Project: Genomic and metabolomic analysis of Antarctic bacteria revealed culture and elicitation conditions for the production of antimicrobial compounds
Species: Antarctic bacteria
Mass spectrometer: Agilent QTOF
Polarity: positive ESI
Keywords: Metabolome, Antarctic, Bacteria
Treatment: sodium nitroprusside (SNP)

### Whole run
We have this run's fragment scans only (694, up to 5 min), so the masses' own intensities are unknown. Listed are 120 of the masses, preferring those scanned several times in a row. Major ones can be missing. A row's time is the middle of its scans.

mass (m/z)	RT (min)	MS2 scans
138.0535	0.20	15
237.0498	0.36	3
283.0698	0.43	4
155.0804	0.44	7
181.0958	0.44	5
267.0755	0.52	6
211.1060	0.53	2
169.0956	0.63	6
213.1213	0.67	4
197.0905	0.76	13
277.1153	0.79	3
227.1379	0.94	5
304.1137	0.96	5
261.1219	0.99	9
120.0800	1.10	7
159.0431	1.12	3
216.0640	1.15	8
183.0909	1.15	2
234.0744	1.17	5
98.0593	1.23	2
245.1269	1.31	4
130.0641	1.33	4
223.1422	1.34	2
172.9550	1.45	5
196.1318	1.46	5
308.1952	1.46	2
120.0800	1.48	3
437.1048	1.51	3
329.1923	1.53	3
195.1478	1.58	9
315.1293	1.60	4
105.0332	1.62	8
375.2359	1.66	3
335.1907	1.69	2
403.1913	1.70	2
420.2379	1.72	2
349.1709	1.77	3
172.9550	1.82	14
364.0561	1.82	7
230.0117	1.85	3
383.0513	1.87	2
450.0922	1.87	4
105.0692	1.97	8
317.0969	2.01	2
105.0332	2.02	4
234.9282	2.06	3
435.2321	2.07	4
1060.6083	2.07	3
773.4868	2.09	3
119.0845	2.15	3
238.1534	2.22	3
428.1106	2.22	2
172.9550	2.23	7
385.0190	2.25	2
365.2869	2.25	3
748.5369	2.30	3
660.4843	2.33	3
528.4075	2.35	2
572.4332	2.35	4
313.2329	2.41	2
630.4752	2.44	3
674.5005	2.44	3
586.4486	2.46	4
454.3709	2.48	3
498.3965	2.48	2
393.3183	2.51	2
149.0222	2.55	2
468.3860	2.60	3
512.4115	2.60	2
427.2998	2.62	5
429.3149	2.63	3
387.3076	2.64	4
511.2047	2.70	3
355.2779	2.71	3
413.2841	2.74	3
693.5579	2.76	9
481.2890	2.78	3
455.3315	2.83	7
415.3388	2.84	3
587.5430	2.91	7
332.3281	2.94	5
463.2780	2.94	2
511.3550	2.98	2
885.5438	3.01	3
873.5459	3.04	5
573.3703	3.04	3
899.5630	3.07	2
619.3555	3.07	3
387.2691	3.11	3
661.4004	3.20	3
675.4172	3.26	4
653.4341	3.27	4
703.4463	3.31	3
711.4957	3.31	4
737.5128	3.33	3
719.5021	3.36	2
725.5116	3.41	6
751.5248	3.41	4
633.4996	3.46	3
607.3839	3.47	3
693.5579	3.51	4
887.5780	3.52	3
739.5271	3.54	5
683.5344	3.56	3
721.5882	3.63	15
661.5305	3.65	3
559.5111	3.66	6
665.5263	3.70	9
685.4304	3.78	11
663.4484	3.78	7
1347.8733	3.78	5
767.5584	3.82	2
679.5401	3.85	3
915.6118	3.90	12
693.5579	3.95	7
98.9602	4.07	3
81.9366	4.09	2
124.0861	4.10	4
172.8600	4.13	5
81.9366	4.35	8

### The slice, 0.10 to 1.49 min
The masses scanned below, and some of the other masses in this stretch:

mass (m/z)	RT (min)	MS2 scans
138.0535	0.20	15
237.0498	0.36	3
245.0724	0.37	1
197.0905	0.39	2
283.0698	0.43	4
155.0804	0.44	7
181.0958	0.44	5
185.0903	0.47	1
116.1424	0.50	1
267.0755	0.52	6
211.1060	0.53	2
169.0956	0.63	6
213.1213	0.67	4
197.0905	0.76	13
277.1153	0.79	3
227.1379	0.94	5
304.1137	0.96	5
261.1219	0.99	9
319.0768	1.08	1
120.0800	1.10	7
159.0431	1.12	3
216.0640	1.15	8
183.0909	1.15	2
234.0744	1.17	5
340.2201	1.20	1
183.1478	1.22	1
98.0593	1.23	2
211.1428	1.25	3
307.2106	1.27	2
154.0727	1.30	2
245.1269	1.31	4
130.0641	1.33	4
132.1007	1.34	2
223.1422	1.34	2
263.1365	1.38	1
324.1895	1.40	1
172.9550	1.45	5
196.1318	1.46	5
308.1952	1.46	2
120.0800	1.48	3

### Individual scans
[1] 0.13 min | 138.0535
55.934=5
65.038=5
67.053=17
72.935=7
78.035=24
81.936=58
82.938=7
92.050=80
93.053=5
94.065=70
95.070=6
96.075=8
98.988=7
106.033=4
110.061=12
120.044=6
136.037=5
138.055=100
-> The ion is C7H8NO2+. (p = 1.00). Likely class: Pyridines and derivatives.
Assigned peaks:
- 65.038 = C5H5+ (C2H3NO2 lost)
- 67.053 = C5H7+ (C2HNO2 lost)
- 78.035 = C5H4N+ (C2H4O2 lost)
- 92.050 = C6H6N+ (CH2O2 lost)
- 94.065 = C6H8N+ (CO2 lost)
- 120.044 = C7H6NO+ (H2O lost)
- 138.055 = precursor

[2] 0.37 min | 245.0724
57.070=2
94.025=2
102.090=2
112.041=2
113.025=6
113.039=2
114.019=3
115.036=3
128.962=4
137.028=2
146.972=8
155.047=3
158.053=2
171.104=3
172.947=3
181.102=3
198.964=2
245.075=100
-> Low-mass fragments fit 114.019 C4H4NO3+, 113.039 C9H5+, 113.025 C5H5O3+.

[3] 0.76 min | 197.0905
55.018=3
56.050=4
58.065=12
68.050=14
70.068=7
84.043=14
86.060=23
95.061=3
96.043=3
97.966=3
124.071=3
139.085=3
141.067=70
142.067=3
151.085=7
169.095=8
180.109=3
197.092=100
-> The ion is C9H13N2O3+. (p = 0.99).
Possible structures (probability):
- 0.11 CC=C1NC(=O)C2CC(O)CN2C1=O as [M+H]+ (in silico)
- 0.05 O=C1NC(CCO)C(=O)N2CC(O)CC12 as [M+H-H2O]+
- 0.84 other
Assigned peaks:
- 56.050 = C3H6N+
- 58.065 = C3H8N+
- 68.050 = C4H6N+
- 84.043 = C4H6NO+
- 86.060 = C4H8NO+
- 96.043 = C5H6NO+
- 139.085 = C7H11N2O+ (C2H2O2 lost)
- 141.067 = C6H9N2O2+ (C3H4O lost)
- 151.085 = C8H11N2O+ (CH2O2 lost)
- 197.092 = precursor

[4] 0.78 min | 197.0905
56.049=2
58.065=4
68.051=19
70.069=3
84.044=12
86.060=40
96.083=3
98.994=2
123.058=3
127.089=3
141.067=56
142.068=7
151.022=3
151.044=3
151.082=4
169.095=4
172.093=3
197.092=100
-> The ion is C9H13N2O3+. (p = 0.99).
Possible structures (probability):
- 0.11 CC=C1NC(=O)C2CC(O)CN2C1=O as [M+H]+ (in silico)
- 0.05 O=C1NC(CCO)C(=O)N2CC(O)CC12 as [M+H-H2O]+
- 0.84 other
Assigned peaks:
- 56.049 = C3H6N+
- 58.065 = C3H8N+
- 84.044 = C4H6NO+
- 86.060 = C4H8NO+
- 141.067 = C6H9N2O2+ (C3H4O lost)
- 169.095 = C8H13N2O2+ (CO lost)
- 197.092 = precursor

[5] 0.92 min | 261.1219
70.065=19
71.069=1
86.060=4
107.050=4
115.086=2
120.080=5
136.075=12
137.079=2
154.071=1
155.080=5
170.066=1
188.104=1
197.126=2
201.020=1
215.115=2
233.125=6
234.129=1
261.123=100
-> Formula C14H16N2O3, ion [M+H]+. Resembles cyclo(tyrosyl-prolyl) (O=C1C(Cc2ccc(O)cc2)N=C(O)C2CCCN12) but not peak for peak; possibly an isomer. (Organic acids and derivatives > Carboxylic acids and derivatives).
Assigned peaks:
- 70.065 = C4H8N+
- 107.050 = C7H7O+
- 136.075 = C8H10NO+
- 155.080 = C7H11N2O2+
- 233.125 = C13H17N2O2+ (CO lost)
- 261.123 = precursor

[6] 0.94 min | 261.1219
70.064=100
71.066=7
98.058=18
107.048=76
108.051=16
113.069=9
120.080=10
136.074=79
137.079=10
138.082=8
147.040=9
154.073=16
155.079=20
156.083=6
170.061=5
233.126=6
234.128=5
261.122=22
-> C14H16N2O3, [M+H]+: cyclo(tyrosyl-prolyl) or an isomer (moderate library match). O=C1C(Cc2ccc(O)cc2)N=C(O)C2CCCN12. (Organic acids and derivatives > Carboxylic acids and derivatives).
Assigned peaks:
- 70.064 = C4H8N+
- 98.058 = C5H8NO+
- 107.048 = C7H7O+
- 113.069 = C5H9N2O+
- 136.074 = C8H10NO+
- 233.126 = C13H17N2O2+ (CO lost)
- 261.122 = precursor

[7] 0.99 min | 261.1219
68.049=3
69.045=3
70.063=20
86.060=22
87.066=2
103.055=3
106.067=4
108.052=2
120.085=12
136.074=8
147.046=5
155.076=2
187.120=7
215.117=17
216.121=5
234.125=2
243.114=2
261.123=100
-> C14H17N2O3+; most likely C14H16N2O3 as [M+H]+. No structure assigned. (p = 0.81). Likely class: Carboxylic acids and derivatives.
Possible structures for C14H16N2O3 [M+H]+ (probability):
- 0.15 cyclo(-L-Phe-D-6-Hyp), O=C1C(Cc2ccccc2)N=C(O)C2(O)CCCN12
- 0.15 cyclo(Phe-4-Hyp), O=C1C(Cc2ccccc2)N=C(O)C2CC(O)CN12
- 0.09 cyclo(tyrosyl-prolyl), O=C1NC(Cc2ccc(O)cc2)C(=O)N2CCCC12
- 0.61 other
Assigned peaks:
- 68.049 = C4H6N+
- 69.045 = C3H5N2+
- 70.063 = C4H8N+
- 86.060 = C4H8NO+
- 103.055 = C8H7+
- 136.074 = C8H10NO+
- 215.117 = C13H15N2O+ (CH2O2 lost)
- 243.114 = C14H15N2O2+ (H2O lost)
- 261.123 = precursor

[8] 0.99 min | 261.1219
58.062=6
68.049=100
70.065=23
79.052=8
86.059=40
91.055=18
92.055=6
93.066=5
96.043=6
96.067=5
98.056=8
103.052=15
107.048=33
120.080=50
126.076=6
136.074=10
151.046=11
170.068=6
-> C14H17N2O3+; most likely C14H16N2O3 as [M+H]+. No structure assigned. (p = 0.91). Likely class: Carboxylic acids and derivatives.
Possible structures for C14H16N2O3 [M+H]+ (probability):
- 0.41 cyclo(Phe-4-Hyp), O=C1C(Cc2ccccc2)N=C(O)C2CC(O)CN12
- 0.21 cyclo(-L-Phe-D-6-Hyp), O=C1C(Cc2ccccc2)N=C(O)C2(O)CCCN12
- 0.07 O=C1NC(Cc2ccccc2)C(=O)N2CCC(O)C12
- 0.06 3S-hydroxylcyclo(S-Pro-S-Phe), O=C1NC(Cc2ccccc2)C(=O)N2C(O)CCC12
- 0.25 other
Assigned peaks:
- 68.049 = C4H6N+
- 70.065 = C4H8N+
- 86.059 = C4H8NO+
- 91.055 = C7H7+
- 93.066 = C2H9N2O2+
- 96.043 = C5H6NO+
- 103.052 = C8H7+
- 107.048 = C7H7O+
- 120.080 = C8H10N+
- 136.074 = C8H10NO+

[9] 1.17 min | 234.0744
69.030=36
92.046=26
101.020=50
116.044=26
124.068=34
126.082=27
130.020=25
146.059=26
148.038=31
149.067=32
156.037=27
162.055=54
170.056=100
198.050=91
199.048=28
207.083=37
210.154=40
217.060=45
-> The ion is C12H12NO4+. This scan alone may not settle the call. Some main peaks are unassigned, so the spectrum may be mixed.

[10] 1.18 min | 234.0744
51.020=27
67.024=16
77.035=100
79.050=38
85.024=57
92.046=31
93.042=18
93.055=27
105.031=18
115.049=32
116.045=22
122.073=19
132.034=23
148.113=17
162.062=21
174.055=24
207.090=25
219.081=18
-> Ion formula probably C12H12NO4+. This scan alone may not settle the call. Some main peaks are unassigned, so the spectrum may be mixed.

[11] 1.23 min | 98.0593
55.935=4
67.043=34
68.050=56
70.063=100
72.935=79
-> The ion is C5H8NO+. This scan alone may not settle the call.

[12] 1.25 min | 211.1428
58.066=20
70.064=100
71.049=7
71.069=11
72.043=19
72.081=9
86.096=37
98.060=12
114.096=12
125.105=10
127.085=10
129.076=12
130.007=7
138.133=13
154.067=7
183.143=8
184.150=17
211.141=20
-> [M+H]+ of C11H18N2O2; a weak lead is Cyclo(proline-leucine), CC(C)CC1NC(=O)C2CCCN2C1=O or something close to it. (p = 0.57). Likely class: Carboxylic acids and derivatives.
Assigned peaks:
- 58.066 = C3H8N+
- 70.064 = C4H8N+
- 71.049 = C4H7O+
- 72.043 = C3H6NO+
- 72.081 = C4H10N+
- 86.096 = C5H12N+
- 98.060 = C5H8NO+
- 127.085 = C6H11N2O+ (C5H8O lost)
- 211.141 = precursor

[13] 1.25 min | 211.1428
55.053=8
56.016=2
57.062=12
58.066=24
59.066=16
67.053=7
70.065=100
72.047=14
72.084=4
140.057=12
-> [M+H]+ of C11H18N2O2; a weak lead is Cyclo(proline-leucine), CC(C)CC1NC(=O)C2CCCN2C1=O or something close to it. (p = 0.61).
Assigned peaks:
- 55.053 = C4H7+
- 58.066 = C3H8N+
- 67.053 = C5H7+
- 70.065 = C4H8N+

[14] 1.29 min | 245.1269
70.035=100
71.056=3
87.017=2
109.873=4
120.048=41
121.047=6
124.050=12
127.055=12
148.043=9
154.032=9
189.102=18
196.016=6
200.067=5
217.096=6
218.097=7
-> Ion formula probably C14H17N2O2+. This scan alone may not settle the call.

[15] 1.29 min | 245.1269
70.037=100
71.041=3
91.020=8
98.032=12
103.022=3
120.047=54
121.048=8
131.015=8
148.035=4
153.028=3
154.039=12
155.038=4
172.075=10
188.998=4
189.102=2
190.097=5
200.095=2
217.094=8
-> Ion formula probably C14H17N2O2+. This scan alone may not settle the call. Some main peaks are unassigned, so the spectrum may be mixed.

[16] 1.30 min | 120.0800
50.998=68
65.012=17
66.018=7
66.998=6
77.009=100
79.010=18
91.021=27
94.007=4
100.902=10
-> Ion formula probably C8H10N+. This scan alone may not settle the call. Some main peaks are unassigned, so the spectrum may be mixed.

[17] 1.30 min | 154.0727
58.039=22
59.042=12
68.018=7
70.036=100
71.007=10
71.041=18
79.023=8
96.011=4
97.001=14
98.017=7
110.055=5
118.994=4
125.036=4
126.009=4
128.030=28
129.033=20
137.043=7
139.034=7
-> Ion formula probably C5H8N5O+. This scan alone may not settle the call. Some main peaks are unassigned, so the spectrum may be mixed.

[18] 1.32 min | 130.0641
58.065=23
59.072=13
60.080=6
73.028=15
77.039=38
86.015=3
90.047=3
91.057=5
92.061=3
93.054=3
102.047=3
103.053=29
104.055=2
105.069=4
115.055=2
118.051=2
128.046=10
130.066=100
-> The ion is C9H8N+.

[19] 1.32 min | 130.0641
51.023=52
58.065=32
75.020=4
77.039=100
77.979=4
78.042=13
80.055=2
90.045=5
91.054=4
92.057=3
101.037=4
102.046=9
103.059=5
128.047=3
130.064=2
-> The ion is C9H8N+. (p = 1.00).
Assigned peaks:
- 51.023 = C4H3+ (C5H5N lost)
- 77.039 = C6H5+ (C3H3N lost)
- 91.054 = C7H7+ (C2HN lost)
- 101.037 = C8H5+ (CH3N lost)
- 130.064 = precursor

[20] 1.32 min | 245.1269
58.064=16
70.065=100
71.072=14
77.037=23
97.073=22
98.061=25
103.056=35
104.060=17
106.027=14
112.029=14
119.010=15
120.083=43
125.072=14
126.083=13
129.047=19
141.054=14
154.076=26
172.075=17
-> [M+H]+ of C14H16N2O2; probably cyclo(L-Phe-D-Pro), O=C1NC(Cc2ccccc2)C(=O)N2CCCC12 or a near isomer. (p = 0.77).
Assigned peaks:
- 58.064 = C3H8N+
- 70.065 = C4H8N+
- 77.037 = C6H5+
- 98.061 = C5H8NO+
- 106.027 = C6H4NO+
- 125.072 = C6H9N2O+
- 172.075 = C11H10NO+ (C3H7NO lost)

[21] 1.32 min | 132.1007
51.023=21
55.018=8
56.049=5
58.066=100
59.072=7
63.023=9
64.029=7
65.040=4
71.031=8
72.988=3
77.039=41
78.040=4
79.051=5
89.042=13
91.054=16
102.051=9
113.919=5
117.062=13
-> The ion is C6H14NO2+. This scan alone may not settle the call. (p = 0.97).
Assigned peaks:
- 51.023 = C4H3+
- 55.018 = C3H3O+
- 56.049 = C3H6N+ (C3H8O2 lost)
- 58.066 = C3H8N+ (C3H6O2 lost)
- 63.023 = C5H3+
- 65.040 = C5H5+

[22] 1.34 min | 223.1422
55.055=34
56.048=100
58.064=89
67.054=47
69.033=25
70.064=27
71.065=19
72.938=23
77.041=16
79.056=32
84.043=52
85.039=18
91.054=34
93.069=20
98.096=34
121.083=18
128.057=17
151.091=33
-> Ion formula probably C12H19N2O2+. This scan alone may not settle the call. (p = 0.75).
Assigned peaks:
- 55.055 = C4H7+
- 56.048 = C3H6N+
- 58.064 = C3H8N+
- 67.054 = C5H7+
- 69.033 = C4H5O+
- 70.064 = C4H8N+
- 84.043 = C4H6NO+
- 85.039 = C3H5N2O+
- 91.054 = C7H7+
- 93.069 = C7H9+
- 98.096 = C6H12N+

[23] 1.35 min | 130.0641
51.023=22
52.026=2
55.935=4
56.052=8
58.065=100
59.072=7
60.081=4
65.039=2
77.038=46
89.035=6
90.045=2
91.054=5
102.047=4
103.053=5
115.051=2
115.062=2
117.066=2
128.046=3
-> The ion is C9H8N+. This scan alone may not settle the call.

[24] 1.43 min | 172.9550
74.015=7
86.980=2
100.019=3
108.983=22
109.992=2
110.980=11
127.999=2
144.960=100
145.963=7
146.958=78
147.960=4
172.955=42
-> Likely inorganic or metal-containing ion. (p = 0.80)

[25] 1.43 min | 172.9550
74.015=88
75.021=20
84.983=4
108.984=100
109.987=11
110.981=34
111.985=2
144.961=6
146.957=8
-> Ion formula probably C7H3Cl2O+. (p = 0.60).
Possible structures for C7H4Cl2O2 [M+H-H2O]+ (probability):
- 0.45 2,6-dichlorobenzoic acid, O=C(O)c1c(Cl)cccc1Cl
- 0.55 other
Assigned peaks:
- 84.983 = C4H2Cl+ (C3HClO lost)
- 144.961 = C6H3Cl2+ (CO lost)

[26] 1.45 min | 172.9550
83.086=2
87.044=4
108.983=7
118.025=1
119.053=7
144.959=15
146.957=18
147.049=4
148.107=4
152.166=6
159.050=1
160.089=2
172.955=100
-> Ion formula probably C7H3Cl2O+. Possibly formed in the source.

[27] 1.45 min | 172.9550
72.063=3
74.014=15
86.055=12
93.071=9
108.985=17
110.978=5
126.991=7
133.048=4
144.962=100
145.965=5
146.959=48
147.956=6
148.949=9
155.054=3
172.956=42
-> Likely inorganic or metal-containing ion. (p = 0.80)

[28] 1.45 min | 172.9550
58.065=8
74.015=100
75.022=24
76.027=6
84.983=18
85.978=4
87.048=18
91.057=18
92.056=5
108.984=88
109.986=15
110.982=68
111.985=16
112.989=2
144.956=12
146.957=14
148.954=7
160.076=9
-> Ion formula probably C7H3Cl2O+. Possibly formed in the source. (p = 0.79).
Assigned peaks:
- 84.983 = C4H2Cl+ (C3HClO lost)

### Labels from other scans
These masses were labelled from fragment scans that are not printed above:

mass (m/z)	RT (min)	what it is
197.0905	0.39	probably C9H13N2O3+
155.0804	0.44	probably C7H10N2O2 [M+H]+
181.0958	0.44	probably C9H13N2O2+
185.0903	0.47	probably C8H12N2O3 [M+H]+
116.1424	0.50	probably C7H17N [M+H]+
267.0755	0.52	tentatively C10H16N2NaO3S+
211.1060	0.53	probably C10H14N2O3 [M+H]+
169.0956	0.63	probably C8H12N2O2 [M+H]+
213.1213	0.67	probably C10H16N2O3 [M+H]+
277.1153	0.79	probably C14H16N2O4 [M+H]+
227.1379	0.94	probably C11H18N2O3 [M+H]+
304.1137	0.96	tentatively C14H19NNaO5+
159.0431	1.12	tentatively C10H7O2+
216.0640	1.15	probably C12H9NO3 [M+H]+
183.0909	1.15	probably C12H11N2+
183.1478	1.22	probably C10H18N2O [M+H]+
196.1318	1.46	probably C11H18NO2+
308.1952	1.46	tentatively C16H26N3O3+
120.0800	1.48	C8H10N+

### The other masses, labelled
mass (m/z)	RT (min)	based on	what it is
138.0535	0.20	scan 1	C7H8NO2+
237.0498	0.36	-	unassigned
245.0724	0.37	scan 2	unassigned
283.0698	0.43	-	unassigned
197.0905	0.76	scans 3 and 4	C9H13N2O3+
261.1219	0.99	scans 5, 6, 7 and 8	tentatively cyclo(tyrosyl-prolyl) or an isomer, C14H16N2O3 [M+H]+
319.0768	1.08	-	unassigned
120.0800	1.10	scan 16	tentatively C8H10N+ (the spectrum may be mixed)
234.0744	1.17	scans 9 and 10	probably C12H12NO4+ (the spectrum may be mixed)
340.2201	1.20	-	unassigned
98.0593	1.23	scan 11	probably C5H8NO+
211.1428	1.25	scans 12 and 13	tentatively Cyclo(proline-leucine) or an isomer, C11H18N2O2 [M+H]+
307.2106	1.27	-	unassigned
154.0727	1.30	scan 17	tentatively C5H8N5O+ (the spectrum may be mixed)
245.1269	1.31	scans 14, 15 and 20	likely cyclo(L-Phe-D-Pro) or an isomer, C14H16N2O2 [M+H]+
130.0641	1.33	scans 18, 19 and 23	probably C9H8N+
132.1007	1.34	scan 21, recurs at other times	probably C6H14NO2+ (perhaps background, or a peak's tail)
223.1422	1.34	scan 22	tentatively C12H19N2O2+
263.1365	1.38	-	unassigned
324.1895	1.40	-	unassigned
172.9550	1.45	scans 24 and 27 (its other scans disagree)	probably an inorganic or metal-containing ion